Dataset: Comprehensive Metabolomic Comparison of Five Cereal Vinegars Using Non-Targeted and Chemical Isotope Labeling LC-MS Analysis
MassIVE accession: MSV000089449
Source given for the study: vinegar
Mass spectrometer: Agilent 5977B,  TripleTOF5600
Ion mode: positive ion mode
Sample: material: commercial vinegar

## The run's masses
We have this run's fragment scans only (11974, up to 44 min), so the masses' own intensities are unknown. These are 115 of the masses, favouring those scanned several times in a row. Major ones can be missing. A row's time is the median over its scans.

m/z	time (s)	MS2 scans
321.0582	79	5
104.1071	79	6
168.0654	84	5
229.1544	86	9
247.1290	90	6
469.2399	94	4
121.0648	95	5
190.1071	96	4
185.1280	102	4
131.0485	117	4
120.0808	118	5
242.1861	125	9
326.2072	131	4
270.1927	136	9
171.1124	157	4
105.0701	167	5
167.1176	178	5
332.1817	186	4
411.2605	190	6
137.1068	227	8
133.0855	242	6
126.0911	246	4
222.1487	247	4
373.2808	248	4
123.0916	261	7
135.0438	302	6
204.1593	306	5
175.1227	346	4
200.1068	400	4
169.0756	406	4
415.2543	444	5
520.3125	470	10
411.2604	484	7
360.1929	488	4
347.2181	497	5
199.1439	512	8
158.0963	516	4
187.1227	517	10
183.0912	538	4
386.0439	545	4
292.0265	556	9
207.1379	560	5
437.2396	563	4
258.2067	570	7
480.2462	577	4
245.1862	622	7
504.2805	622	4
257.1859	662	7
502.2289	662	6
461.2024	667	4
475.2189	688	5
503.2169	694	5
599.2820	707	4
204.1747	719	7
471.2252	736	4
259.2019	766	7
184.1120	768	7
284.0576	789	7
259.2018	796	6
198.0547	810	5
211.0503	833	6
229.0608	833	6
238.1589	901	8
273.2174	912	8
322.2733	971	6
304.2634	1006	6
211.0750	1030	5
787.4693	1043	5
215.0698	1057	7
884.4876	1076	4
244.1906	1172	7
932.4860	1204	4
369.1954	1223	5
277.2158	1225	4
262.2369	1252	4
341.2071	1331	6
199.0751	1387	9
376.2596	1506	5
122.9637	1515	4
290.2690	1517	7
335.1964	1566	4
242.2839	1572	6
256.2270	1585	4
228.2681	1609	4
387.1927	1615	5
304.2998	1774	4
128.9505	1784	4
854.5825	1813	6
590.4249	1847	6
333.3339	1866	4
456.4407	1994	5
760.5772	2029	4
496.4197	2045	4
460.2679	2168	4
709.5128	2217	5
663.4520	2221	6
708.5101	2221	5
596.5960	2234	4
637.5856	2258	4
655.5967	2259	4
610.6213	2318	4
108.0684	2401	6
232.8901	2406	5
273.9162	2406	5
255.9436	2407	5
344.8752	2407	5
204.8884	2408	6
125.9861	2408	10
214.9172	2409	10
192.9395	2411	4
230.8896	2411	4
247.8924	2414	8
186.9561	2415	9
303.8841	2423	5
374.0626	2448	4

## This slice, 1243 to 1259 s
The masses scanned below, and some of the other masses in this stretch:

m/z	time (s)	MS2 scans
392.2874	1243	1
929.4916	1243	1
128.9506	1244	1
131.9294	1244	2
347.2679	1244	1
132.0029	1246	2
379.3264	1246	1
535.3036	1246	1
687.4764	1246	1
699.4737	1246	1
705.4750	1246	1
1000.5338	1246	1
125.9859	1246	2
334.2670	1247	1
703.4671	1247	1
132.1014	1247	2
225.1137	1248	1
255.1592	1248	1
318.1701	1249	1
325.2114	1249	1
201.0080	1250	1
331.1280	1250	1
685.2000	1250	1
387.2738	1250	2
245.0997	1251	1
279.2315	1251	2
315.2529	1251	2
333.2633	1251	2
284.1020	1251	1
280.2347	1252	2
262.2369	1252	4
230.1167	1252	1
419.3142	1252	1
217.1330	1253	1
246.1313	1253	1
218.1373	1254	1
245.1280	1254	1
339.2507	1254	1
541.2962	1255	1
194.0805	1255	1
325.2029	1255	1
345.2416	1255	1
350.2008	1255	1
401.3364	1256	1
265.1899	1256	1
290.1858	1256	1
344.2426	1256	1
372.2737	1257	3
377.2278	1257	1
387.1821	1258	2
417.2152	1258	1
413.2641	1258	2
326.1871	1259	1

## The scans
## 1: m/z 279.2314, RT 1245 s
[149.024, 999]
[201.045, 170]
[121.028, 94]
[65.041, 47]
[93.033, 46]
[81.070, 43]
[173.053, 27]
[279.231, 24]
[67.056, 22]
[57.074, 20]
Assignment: Ion formula probably C18H31O2+. The call may need more than this one scan. Some main peaks are unassigned, so the spectrum may be mixed.

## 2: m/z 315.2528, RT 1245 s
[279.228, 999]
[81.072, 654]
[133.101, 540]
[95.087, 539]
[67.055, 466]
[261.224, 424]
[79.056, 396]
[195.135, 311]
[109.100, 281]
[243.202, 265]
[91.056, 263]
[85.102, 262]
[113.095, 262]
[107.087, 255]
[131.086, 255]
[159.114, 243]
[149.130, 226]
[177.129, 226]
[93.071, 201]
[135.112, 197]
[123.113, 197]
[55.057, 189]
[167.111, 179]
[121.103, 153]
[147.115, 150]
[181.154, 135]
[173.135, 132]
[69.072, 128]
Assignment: Small ions: 107.087 C8H11+, 93.071 C7H9+, 85.102 C6H13+, 67.055 C5H7+.

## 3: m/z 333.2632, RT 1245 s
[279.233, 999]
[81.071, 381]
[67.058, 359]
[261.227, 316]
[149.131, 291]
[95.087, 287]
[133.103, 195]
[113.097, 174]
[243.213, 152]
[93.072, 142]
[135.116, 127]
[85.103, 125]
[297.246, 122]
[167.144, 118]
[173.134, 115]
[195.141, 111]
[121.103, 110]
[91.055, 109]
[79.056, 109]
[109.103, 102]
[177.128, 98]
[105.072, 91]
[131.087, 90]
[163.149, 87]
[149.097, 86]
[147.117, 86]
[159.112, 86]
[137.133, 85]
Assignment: Mass differences fit 3 H2O to 279.233. Small ions: 173.134 C13H17+, 163.149 C12H19+, 147.117 C11H15+, 137.133 C10H17+, 113.097 C7H13O+, 91.055 C7H7+.

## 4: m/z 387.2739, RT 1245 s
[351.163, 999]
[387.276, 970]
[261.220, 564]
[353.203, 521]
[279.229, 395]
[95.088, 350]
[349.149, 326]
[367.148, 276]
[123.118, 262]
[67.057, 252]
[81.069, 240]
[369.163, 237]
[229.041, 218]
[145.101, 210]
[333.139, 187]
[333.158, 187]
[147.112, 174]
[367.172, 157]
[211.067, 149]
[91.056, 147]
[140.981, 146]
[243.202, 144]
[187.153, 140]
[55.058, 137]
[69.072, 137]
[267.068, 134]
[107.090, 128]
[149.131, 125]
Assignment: Small ions: 123.118 C9H15+.

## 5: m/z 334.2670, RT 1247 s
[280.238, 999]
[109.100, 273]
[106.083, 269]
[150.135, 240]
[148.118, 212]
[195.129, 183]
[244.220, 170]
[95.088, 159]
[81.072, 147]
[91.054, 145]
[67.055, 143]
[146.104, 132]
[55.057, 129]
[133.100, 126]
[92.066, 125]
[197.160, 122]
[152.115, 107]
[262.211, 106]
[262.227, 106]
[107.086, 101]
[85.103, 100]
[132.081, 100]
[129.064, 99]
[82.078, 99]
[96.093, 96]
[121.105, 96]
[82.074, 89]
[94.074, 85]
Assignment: Mass differences fit 3 H2O to 280.238. Small ions: 132.081 C9H10N+, 91.054 C7H7+, 67.055 C5H7+.

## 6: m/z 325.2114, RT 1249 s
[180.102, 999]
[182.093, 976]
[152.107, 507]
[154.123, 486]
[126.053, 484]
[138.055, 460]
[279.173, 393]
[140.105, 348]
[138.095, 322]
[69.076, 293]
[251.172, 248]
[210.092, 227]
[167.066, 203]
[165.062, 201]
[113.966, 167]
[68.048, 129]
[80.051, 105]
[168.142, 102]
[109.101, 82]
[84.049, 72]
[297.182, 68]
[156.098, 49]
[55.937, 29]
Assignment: Ion C17H29N2O4+, likely [M+H]+ of C17H28N2O4; structure open. (p = 0.71).
Peaks:
297.182 C15H25N2O4+ loss of C2H4
182.093 C10H14O3+•
180.102 C10H14NO2+
154.123 C9H16NO+
152.107 C9H14NO+
138.055 C7H8NO2+
109.101 C8H13+

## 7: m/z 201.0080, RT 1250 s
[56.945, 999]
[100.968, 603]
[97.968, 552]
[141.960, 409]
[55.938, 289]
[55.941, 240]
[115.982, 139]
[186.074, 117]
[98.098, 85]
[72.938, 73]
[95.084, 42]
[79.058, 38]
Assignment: Likely inorganic or metal-containing ion. (p = 0.80)

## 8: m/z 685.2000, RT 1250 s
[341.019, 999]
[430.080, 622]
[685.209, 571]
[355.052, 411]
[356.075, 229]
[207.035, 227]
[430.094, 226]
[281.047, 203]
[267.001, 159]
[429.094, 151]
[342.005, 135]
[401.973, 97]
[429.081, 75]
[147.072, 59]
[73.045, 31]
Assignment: Candidate ion formulas, none certain: C34H34N2NaO12+, score 0.12.

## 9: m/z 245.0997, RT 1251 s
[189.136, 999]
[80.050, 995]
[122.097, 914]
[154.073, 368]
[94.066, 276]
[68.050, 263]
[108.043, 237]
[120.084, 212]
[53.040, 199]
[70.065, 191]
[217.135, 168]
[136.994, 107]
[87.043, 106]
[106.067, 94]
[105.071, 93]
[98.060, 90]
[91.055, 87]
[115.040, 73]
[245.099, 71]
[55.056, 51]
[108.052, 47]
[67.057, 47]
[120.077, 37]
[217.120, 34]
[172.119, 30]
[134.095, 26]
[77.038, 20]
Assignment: Small ions: 105.071 C8H9+, 94.066 C6H8N+, 91.055 C7H7+, 87.043 C4H7O2+, 70.065 C4H8N+, 68.050 C4H6N+.

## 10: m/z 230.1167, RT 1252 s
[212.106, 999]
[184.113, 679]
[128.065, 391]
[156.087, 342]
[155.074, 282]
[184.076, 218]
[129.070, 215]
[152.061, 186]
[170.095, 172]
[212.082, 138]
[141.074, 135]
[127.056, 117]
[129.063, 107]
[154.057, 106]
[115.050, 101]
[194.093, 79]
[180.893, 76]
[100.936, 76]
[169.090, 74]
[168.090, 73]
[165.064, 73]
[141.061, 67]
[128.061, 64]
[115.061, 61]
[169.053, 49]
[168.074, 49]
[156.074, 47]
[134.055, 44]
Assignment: Ion formula probably C14H16NO2+. The call may need more than this one scan.

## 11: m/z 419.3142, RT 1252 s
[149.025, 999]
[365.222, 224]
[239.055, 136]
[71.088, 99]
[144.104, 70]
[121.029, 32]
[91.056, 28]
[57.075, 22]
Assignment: Ion C26H43O4+, likely [M+H]+ of C26H42O4; structure open. (p = 0.81). Likely class: Benzene and substituted derivatives.
Candidates for C26H42O4 [M+H]+, with the chance of each:
Diisononyl phthalate, CC(C)CCCCCCOC(=O)c1ccccc1C(=O)OCCCCCCC(C)C: 0.25
Octyl decyl phthalate, CCCCCCCCCCOC(=O)c1ccccc1C(=O)OCCCCCCCC: 0.03
Dinonyl phthalate, CCCCCCCCCOC(=O)c1ccccc1C(=O)OCCCCCCCCC: 0.03
other: 0.69
Peaks:
149.025 C8H5O3+

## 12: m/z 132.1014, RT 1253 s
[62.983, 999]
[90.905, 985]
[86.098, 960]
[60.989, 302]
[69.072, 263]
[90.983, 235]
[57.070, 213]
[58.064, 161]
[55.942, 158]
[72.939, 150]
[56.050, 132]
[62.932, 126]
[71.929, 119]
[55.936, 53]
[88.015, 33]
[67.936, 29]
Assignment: Ion C6H14NO2+, likely [M+H]+ of C6H13NO2; structure open. Some main peaks are unassigned, so the spectrum may be mixed.

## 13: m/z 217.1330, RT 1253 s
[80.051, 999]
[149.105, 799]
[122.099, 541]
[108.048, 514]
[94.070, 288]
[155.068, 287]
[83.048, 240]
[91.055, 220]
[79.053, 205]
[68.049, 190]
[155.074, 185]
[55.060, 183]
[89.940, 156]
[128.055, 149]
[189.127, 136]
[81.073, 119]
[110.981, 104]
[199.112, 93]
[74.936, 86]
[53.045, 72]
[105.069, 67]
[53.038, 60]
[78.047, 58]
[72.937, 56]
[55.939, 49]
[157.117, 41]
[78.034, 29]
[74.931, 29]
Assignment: Ion C13H17N2O+, likely [M+H]+ of C13H16N2O; structure open. Some main peaks are unassigned, so the spectrum may be mixed.

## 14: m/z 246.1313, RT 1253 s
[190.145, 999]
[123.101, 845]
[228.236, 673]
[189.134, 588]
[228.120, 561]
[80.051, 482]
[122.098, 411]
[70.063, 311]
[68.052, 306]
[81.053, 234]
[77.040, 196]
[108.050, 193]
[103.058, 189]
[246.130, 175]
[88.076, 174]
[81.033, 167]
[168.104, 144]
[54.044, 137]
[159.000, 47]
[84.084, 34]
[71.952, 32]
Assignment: Mass differences fit H2O to 228.120. Small ions: 88.076 C4H10NO+.

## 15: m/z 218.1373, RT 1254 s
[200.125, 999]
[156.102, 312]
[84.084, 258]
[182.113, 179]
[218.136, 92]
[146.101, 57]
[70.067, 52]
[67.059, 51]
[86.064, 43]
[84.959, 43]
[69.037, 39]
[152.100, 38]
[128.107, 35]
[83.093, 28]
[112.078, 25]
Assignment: Ion formula probably C13H17N2O+. The selected precursor is its M+1 isotope peak.

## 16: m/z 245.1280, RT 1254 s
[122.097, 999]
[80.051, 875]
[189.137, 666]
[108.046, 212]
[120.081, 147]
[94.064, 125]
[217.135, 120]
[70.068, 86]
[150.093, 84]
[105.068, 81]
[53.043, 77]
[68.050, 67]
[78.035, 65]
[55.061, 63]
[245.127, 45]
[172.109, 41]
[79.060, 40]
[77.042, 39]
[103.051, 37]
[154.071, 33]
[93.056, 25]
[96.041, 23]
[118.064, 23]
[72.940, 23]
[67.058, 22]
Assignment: Ion formula probably C14H17N2O2+. The call may need more than this one scan. (p = 0.70).
Candidates for C14H16N2O2 [M+H]+, with the chance of each:
cyclo(L-Phe-D-Pro), O=C1NC(Cc2ccccc2)C(=O)N2CCCC12: 0.32
other: 0.68
Peaks:
245.127 C14H17N2O2+ precursor
217.135 C13H17N2O+ loss of CO
122.097 C8H12N+
120.081 C8H10N+
108.046 C6H6NO+
94.064 C6H8N+
78.035 C5H4N+
68.050 C4H6N+

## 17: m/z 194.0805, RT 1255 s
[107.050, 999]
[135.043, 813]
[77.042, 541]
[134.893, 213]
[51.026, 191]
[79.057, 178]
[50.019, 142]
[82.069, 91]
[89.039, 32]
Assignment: Ion formula probably C10H12NO3+. The call may need more than this one scan.

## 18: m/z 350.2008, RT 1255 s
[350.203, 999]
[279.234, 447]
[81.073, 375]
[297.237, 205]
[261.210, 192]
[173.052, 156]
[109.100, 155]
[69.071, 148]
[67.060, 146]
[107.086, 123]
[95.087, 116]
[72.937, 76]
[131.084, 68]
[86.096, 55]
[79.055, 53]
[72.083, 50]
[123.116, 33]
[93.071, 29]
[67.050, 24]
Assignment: Small ions: 123.116 C9H15+, 107.086 C8H11+, 93.071 C7H9+, 86.096 C5H12N+, 79.055 C6H7+.

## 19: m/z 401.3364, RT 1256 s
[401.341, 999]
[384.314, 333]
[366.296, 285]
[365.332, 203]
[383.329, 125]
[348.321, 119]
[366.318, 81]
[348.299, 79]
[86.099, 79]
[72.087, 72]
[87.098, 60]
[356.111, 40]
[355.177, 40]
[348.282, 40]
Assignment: Ion formula probably C22H45N2O4+.

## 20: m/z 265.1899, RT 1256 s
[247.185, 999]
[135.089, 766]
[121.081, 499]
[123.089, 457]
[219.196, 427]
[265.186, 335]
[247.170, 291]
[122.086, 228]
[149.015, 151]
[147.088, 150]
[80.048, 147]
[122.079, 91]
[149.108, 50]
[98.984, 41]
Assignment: Ion formula probably C15H25N2O2+. Some main peaks are unassigned, so the spectrum may be mixed.

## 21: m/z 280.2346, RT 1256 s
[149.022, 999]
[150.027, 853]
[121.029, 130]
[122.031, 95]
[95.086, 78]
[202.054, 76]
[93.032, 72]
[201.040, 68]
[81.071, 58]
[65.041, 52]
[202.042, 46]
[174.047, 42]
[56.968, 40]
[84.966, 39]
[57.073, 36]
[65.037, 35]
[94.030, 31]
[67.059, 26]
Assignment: Unassigned.

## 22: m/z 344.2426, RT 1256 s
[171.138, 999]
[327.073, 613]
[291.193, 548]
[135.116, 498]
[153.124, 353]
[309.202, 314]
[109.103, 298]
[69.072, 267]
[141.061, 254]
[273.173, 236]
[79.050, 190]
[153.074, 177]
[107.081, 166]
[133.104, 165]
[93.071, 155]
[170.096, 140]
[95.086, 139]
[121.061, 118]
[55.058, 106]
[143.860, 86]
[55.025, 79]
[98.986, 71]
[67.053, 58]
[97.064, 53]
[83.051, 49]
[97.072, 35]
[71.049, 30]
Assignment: The ion is C18H34NO5+.

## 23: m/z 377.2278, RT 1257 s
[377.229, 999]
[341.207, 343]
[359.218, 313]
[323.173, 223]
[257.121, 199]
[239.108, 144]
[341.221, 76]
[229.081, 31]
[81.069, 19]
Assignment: Mass differences fit H2O to 359.218, 2 H2O to 341.207. Small ions: 81.069 C6H9+.

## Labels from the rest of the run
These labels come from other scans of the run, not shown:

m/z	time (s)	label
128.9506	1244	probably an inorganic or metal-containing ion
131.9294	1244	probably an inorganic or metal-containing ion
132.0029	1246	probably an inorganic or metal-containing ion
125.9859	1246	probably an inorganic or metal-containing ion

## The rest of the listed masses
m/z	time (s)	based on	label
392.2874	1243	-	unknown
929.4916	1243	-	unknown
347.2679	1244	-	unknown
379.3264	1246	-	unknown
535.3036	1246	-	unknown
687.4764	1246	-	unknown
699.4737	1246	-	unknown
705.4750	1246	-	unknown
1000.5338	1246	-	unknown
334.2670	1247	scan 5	unknown
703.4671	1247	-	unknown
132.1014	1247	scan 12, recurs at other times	probably C6H13NO2 [M+H]+ (the spectrum may be mixed) (perhaps background, or a peak's tail)
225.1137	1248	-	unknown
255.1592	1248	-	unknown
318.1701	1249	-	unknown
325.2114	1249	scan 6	probably C17H28N2O4 [M+H]+
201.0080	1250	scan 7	probably an inorganic or metal-containing ion
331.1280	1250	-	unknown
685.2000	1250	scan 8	unknown
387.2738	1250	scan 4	unknown
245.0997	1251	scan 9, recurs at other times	unknown (perhaps background, or a peak's tail)
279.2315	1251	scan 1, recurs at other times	tentatively C18H31O2+ (the spectrum may be mixed) (perhaps background, or a peak's tail)
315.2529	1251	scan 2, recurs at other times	unknown (perhaps background, or a peak's tail)
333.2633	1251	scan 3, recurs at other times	unknown (perhaps background, or a peak's tail)
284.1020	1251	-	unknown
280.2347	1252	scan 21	unknown
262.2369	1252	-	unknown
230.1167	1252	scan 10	tentatively C14H16NO2+
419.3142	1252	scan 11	probably C26H42O4 [M+H]+
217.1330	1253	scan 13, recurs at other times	probably C13H16N2O [M+H]+ (the spectrum may be mixed) (perhaps background, or a peak's tail)
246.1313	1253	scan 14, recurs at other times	unknown (perhaps background, or a peak's tail)
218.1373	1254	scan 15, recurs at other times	perhaps an isotope peak of C13H17N2O+ (perhaps background, or a peak's tail)
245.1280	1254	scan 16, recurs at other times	tentatively C14H17N2O2+ (perhaps background, or a peak's tail)
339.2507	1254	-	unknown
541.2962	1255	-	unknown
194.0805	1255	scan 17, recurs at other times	tentatively C10H12NO3+ (perhaps background, or a peak's tail)
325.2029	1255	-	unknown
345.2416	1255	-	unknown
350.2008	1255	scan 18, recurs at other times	unknown (perhaps background, or a peak's tail)
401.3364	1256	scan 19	tentatively C22H45N2O4+
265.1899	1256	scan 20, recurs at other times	tentatively C15H25N2O2+ (the spectrum may be mixed) (perhaps background, or a peak's tail)
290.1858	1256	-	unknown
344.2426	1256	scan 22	probably C18H34NO5+
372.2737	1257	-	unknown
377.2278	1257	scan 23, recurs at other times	unknown (perhaps background, or a peak's tail)
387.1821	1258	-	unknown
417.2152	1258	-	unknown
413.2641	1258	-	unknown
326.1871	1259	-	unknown